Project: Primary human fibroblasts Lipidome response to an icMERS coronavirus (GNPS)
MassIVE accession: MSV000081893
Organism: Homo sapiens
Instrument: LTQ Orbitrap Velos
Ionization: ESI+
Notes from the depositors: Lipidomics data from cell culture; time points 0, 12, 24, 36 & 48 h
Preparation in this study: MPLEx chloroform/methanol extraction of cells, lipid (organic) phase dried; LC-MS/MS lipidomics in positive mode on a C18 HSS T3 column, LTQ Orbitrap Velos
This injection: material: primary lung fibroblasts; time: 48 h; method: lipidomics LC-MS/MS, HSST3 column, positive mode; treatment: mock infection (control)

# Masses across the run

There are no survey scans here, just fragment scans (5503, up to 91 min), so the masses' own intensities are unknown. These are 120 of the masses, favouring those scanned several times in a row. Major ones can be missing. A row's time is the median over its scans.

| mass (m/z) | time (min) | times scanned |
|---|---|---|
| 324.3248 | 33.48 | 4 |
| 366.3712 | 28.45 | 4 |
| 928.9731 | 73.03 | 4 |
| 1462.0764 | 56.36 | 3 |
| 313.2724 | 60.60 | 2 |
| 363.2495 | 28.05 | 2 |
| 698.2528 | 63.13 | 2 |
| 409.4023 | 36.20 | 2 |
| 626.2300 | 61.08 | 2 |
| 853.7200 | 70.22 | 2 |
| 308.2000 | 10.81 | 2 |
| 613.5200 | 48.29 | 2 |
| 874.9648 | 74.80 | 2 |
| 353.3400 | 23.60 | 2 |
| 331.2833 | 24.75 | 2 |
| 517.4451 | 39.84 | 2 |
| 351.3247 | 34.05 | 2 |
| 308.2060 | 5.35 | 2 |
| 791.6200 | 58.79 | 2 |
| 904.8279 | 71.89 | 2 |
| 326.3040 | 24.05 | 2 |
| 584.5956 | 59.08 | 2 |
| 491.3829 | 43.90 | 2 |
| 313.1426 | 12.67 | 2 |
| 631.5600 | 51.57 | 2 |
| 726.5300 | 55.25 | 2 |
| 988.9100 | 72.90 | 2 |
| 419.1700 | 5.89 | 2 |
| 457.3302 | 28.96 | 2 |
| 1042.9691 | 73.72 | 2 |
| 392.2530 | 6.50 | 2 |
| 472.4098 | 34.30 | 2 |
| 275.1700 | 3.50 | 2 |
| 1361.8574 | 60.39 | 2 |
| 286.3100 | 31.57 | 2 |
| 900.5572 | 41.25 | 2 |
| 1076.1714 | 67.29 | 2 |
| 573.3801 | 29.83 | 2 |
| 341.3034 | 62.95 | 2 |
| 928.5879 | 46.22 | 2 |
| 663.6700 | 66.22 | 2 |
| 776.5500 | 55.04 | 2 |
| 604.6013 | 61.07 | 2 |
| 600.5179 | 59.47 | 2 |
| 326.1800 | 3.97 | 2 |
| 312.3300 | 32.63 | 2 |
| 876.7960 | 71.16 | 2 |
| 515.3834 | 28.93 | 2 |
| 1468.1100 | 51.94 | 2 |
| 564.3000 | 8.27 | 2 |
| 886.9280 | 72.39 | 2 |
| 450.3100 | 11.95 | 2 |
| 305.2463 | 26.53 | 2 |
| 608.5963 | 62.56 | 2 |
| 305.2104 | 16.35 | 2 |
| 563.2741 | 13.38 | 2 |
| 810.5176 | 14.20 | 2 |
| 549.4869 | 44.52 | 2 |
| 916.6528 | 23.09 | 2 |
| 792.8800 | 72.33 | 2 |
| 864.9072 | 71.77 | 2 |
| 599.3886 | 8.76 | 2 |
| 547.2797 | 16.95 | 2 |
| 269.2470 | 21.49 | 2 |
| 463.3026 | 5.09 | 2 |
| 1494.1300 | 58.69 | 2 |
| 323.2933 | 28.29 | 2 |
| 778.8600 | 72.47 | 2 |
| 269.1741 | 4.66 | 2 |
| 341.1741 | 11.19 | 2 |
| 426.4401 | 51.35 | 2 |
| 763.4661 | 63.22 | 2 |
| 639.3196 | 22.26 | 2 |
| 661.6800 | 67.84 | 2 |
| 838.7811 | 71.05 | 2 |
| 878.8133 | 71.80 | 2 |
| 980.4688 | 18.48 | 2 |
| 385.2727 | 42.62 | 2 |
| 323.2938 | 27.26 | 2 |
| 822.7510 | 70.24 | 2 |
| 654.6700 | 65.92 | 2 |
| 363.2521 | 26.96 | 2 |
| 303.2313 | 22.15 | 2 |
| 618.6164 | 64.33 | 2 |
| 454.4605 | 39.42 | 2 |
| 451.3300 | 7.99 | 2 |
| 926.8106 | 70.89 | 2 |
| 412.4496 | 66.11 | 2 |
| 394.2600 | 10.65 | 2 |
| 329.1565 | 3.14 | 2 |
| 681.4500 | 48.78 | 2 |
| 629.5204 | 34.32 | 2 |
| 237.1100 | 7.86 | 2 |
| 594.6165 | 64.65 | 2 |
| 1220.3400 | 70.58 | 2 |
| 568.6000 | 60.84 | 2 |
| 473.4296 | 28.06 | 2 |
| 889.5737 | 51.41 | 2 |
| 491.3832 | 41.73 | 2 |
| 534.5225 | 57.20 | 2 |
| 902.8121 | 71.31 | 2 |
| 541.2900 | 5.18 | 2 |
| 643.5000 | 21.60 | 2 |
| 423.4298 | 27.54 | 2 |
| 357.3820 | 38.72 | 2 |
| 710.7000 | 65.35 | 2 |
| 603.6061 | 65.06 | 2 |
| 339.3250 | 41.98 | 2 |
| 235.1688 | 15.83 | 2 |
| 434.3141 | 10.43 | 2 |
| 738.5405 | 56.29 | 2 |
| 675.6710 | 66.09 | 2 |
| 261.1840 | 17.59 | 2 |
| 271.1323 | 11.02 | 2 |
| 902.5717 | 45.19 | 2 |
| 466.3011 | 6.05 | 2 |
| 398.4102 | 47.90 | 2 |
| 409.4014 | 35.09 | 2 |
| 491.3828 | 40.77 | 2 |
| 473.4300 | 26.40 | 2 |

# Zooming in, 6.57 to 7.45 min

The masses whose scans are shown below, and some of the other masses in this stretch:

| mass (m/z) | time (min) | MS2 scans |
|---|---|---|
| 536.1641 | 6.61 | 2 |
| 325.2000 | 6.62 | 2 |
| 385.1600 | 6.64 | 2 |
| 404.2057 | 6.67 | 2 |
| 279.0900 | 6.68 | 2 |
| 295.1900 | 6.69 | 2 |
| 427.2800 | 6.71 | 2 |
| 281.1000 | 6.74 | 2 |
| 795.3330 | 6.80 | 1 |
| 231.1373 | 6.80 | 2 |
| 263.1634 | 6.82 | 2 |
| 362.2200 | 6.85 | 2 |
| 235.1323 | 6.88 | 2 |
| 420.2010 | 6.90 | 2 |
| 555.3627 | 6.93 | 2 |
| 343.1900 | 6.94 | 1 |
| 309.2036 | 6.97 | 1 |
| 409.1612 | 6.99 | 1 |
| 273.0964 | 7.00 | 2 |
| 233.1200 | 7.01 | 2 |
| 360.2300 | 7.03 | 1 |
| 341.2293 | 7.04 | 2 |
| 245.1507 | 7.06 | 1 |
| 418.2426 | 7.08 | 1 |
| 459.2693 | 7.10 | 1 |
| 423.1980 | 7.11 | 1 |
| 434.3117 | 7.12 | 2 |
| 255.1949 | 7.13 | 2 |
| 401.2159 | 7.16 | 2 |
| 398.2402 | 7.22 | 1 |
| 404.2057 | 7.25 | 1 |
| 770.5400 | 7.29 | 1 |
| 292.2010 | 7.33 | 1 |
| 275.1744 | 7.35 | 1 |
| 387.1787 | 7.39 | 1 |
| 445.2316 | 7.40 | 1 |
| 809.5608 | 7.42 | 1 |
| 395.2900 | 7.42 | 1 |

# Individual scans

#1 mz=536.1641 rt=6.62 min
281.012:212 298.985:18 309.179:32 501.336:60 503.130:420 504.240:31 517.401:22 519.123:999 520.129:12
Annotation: Likely siloxane background ion. A better scan would help confirm this. Confidence 0.93.

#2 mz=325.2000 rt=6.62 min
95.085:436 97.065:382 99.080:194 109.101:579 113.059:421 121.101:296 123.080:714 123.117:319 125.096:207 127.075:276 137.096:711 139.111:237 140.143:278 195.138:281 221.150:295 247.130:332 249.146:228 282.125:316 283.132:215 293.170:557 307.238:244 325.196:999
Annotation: Small ions: 140.143 C9H18N+, 125.096 C8H13O+, 123.117 C9H15+, 123.080 C8H11O+, 121.101 C9H13+, 109.101 C8H13+, 97.065 C6H9O+, 95.085 C7H11+. Formula: undetermined. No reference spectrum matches.

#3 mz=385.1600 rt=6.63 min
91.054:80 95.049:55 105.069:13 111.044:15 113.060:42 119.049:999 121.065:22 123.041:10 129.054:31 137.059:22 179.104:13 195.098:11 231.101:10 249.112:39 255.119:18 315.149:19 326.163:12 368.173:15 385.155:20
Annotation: C22H25O6+; most likely C22H24O6 as [M+H]+. No structure assigned. Confidence 0.85. Class: Benzene and substituted derivatives.
Annotated peaks:
  91.054 = C7H7+
  95.049 = C6H7O+
  113.060 = C6H9O2+
  119.049 = C8H7O+
Structure candidates for C22H24O6 [M+H]+, most likely first:
  COC1CC(OC(=O)c2ccc(C)cc2)C(COC(=O)c2ccc(C)cc2)O1 (0.09)
  COC1CC(OC(=O)c2ccc(C)cc2)C(OC(=O)c2ccc(C)cc2)CO1 (0.04)
  not listed (0.87)

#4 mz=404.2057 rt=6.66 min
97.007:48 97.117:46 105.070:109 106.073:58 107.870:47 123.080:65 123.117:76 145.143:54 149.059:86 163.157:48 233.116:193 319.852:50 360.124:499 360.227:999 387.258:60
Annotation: Small ions: 123.117 C9H15+, 123.080 C8H11O+, 105.070 C8H9+. Formula: undetermined. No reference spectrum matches.

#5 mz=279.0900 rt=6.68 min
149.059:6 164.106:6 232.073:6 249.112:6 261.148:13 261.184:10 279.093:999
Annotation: Likely calcium adduct ion: CaC10H22NO3Cl+. Confidence 0.51.

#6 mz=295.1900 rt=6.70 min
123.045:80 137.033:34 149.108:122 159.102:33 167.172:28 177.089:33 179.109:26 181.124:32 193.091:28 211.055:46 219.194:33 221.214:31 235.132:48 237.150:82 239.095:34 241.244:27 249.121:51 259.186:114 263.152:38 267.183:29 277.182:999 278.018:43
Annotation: Best ion formula, uncertain: C17H27O4+.

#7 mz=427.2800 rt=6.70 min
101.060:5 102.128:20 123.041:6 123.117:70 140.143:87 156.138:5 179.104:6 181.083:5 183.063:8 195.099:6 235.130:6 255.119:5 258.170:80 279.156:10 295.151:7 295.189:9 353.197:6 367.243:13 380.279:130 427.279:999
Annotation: Small ions: 140.143 C9H18N+, 123.117 C9H15+, 102.128 C6H16N+. Formula: undetermined. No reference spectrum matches.

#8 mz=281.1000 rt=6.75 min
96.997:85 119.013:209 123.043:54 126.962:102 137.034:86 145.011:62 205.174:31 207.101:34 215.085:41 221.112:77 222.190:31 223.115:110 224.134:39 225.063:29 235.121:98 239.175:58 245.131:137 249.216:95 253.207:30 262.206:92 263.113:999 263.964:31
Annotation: The ion is C14H17O6+. A better scan would help confirm this. Much of the strong signal is not assigned to this ion.

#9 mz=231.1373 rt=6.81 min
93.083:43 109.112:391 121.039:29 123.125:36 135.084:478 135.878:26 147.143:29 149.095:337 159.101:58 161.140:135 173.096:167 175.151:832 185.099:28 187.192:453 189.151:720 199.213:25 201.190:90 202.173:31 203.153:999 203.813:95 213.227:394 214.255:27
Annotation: Best ion formula, uncertain: C15H19O2+. A better scan would help confirm this. Much of the strong signal is not assigned to this ion.

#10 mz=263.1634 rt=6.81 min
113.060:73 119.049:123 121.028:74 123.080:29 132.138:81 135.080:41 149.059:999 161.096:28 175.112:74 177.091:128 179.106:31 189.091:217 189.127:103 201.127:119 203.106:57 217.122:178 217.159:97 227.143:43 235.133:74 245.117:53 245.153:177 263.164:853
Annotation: C16H23O3+; most likely C16H22O3 as [M+H]+. No structure assigned. Confidence 0.88.
Annotated peaks:
  113.060 = C6H9O2+
  119.049 = C8H7O+
  121.028 = C7H5O2+
  135.080 = C9H11O+
  149.059 = C9H9O2+
  175.112 = C12H15O+ loss of C4H8O2
  177.091 = C11H13O2+ loss of C5H10O
  189.091 = C12H13O2+ loss of C4H10O
  189.127 = C13H17O+ loss of C3H6O2
  201.127 = C14H17O+ loss of C2H6O2
  203.106 = C13H15O2+ loss of C3H8O
  217.122 = C14H17O2+ loss of C2H6O
  217.159 = C15H21O+ loss of CH2O2
  227.143 = C16H19O+ loss of 2 H2O
  235.133 = C14H19O3+ loss of C2H4
  245.153 = C16H21O2+ loss of H2O
  263.164 = precursor

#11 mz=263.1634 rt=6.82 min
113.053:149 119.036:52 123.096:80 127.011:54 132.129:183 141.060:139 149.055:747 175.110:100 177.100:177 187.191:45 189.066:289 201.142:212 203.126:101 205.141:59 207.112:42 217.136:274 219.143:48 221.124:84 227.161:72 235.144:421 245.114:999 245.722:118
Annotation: The ion is C16H23O3+. A better scan would help confirm this. Much of the strong signal is not assigned to this ion.

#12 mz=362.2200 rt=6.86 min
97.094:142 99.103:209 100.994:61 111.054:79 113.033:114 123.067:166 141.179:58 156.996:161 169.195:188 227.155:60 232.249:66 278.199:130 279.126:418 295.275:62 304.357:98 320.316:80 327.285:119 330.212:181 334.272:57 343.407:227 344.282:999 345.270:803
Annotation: Small ions: 169.195 C12H25+, 111.054 C5H7N2O+. Formula: undetermined. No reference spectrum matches.

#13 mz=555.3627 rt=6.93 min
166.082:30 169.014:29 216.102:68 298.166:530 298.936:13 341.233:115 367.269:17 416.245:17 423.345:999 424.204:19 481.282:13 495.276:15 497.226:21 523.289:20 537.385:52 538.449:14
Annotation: C29H51N2O8+; most likely C29H50N2O8 as [M+H]+. No structure assigned. A better scan would help confirm this. Confidence 0.77.
Annotated peaks:
  216.102 = C13H14NO2+
  298.166 = C15H24NO5+
  341.233 = C19H33O5+
  423.345 = C26H47O4+

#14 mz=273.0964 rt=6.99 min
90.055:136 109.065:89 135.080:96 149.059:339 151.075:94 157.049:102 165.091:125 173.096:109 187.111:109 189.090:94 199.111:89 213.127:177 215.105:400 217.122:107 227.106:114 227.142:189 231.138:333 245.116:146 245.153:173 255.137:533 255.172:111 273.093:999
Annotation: Small ions: 109.065 C7H9O+, 90.055 C3H8NO2+. Formula: undetermined. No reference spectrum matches.

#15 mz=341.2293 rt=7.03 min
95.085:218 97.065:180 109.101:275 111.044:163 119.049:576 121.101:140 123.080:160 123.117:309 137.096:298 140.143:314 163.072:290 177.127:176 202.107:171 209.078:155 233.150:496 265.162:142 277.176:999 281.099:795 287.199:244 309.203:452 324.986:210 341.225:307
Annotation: Precursor loses CH4O to 309.203, 3 H2O to 287.199. Small ions: 140.143 C9H18N+, 123.117 C9H15+, 121.101 C9H13+, 109.101 C8H13+, 95.085 C7H11+. Formula: undetermined. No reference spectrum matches.

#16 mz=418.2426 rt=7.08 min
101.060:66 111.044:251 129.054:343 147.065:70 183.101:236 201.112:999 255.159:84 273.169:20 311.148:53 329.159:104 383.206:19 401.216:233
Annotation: Level 3: C20H32O8 | [M+NH4]+ | (AA-BD)2 cylic or isomer | C1CCCC(=O)OCCCCOC(=O)CCCCC(=O)OCCCCOC1=O.
Annotated peaks:
  101.060 = C5H9O2+
  111.044 = C6H7O2+
  129.054 = C6H9O3+
  147.065 = C6H11O4+
  183.101 = C10H15O3+
  201.112 = C10H17O4+
  255.159 = C14H23O4+
  401.216 = C20H33O8+ loss of NH3

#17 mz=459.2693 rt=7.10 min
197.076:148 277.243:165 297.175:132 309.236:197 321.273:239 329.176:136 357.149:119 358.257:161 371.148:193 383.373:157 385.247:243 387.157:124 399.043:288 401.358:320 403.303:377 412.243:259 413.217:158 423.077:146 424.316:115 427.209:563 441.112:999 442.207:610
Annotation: The ion is C22H39N2O8+. This ion alone may not settle the call. Much of the strong signal is not assigned to this ion.

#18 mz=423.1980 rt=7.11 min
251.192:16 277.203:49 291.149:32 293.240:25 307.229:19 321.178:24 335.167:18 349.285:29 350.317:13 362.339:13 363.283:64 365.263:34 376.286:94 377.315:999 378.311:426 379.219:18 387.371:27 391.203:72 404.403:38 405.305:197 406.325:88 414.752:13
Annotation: Elutes with scan 16, and together they fit one molecule, C20H32O8, as [M+NH4]+ there and [M+Na]+ here. The ion is then C20H32NaO8+.

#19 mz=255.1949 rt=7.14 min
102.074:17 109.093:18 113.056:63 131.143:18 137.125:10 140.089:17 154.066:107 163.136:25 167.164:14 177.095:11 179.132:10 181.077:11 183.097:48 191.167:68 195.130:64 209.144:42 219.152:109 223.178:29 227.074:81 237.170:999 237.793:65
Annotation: The ion is C15H27O3+. A better scan would help confirm this. Much of the strong signal is not assigned to this ion.

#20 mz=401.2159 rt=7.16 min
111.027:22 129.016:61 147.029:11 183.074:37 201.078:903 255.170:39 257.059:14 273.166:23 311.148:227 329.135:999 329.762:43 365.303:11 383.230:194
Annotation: Comes out with scan 16, and the two masses fit one molecule, C20H32O8, as [M+NH4]+ there and [M+H]+ here. The ion is then C20H33O8+.

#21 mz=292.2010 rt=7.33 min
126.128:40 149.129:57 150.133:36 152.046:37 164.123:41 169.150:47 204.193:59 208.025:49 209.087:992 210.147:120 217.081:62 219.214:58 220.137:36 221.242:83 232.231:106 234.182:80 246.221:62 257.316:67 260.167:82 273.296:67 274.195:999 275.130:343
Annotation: The ion is C16H26N3O2+. A better scan would help confirm this. Much of the strong signal is not assigned to this ion.

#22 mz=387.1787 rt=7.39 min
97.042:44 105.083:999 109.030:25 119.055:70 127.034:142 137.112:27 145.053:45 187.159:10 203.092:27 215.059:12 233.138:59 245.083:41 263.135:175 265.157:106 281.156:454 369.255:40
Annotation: Best ion formula, uncertain: C22H27O6+. This ion alone may not settle the call. Much of the strong signal is not assigned to this ion.

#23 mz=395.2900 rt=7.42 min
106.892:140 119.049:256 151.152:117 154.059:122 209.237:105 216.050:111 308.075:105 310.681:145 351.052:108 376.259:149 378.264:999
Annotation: Best ion formula, uncertain: C23H35N6+. A better scan would help confirm this.

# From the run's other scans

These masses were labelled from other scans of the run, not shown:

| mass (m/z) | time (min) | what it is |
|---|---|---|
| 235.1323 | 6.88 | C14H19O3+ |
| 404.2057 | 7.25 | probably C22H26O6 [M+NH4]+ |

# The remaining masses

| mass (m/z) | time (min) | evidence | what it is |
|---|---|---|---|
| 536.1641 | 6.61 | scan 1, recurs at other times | probably a siloxane background ion (perhaps background, or a peak's tail) |
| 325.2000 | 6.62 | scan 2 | no label |
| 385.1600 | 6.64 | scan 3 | probably C22H24O6 [M+H]+ |
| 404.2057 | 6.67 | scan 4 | no label |
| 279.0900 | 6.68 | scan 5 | probably a calcium adduct ion |
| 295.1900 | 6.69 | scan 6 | tentatively C17H27O4+ |
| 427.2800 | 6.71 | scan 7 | no label |
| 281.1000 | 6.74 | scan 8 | probably C14H17O6+ (the spectrum may be mixed) |
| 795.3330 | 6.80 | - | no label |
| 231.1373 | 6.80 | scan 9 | tentatively C15H19O2+ (the spectrum may be mixed) |
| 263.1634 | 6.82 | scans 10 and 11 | probably C16H22O3 [M+H]+ |
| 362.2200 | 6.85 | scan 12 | no label |
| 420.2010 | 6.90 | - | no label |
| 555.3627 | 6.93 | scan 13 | probably C29H50N2O8 [M+H]+ |
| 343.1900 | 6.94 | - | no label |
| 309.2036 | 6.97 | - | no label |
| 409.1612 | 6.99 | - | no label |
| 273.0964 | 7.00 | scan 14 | no label |
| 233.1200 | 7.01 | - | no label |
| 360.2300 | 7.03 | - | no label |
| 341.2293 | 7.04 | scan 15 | no label |
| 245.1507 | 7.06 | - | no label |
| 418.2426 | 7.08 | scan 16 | tentatively (AA-BD)2 cylic or an isomer, C20H32O8 [M+NH4]+, usually a lab contaminant |
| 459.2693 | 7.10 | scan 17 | probably C22H39N2O8+ (the spectrum may be mixed) |
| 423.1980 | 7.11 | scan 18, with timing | probably [M+Na]+ of the molecule that gives 418.2426 (tentatively (AA-BD)2 cylic or an isomer), usually a lab contaminant |
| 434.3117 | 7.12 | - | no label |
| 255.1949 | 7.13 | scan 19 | probably C15H27O3+ (the spectrum may be mixed) |
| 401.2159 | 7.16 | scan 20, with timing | probably [M+H]+ of the molecule that gives 418.2426 (tentatively (AA-BD)2 cylic or an isomer), usually a lab contaminant |
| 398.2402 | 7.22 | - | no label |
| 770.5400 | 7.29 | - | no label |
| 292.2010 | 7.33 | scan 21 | probably C16H26N3O2+ (the spectrum may be mixed) |
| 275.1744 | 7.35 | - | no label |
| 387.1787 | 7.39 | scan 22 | tentatively C22H27O6+ (the spectrum may be mixed) |
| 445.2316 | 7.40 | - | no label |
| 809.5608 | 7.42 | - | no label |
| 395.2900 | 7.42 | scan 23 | tentatively C23H35N6+ |

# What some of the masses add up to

- At 7.08 min, 3 masses probably come from one molecule, tentatively (AA-BD)2 cylic or an isomer (C20H32O8), usually a lab contaminant: 418.2426 [M+NH4]+, 401.2159 [M+H]+ and 423.1980 [M+Na]+.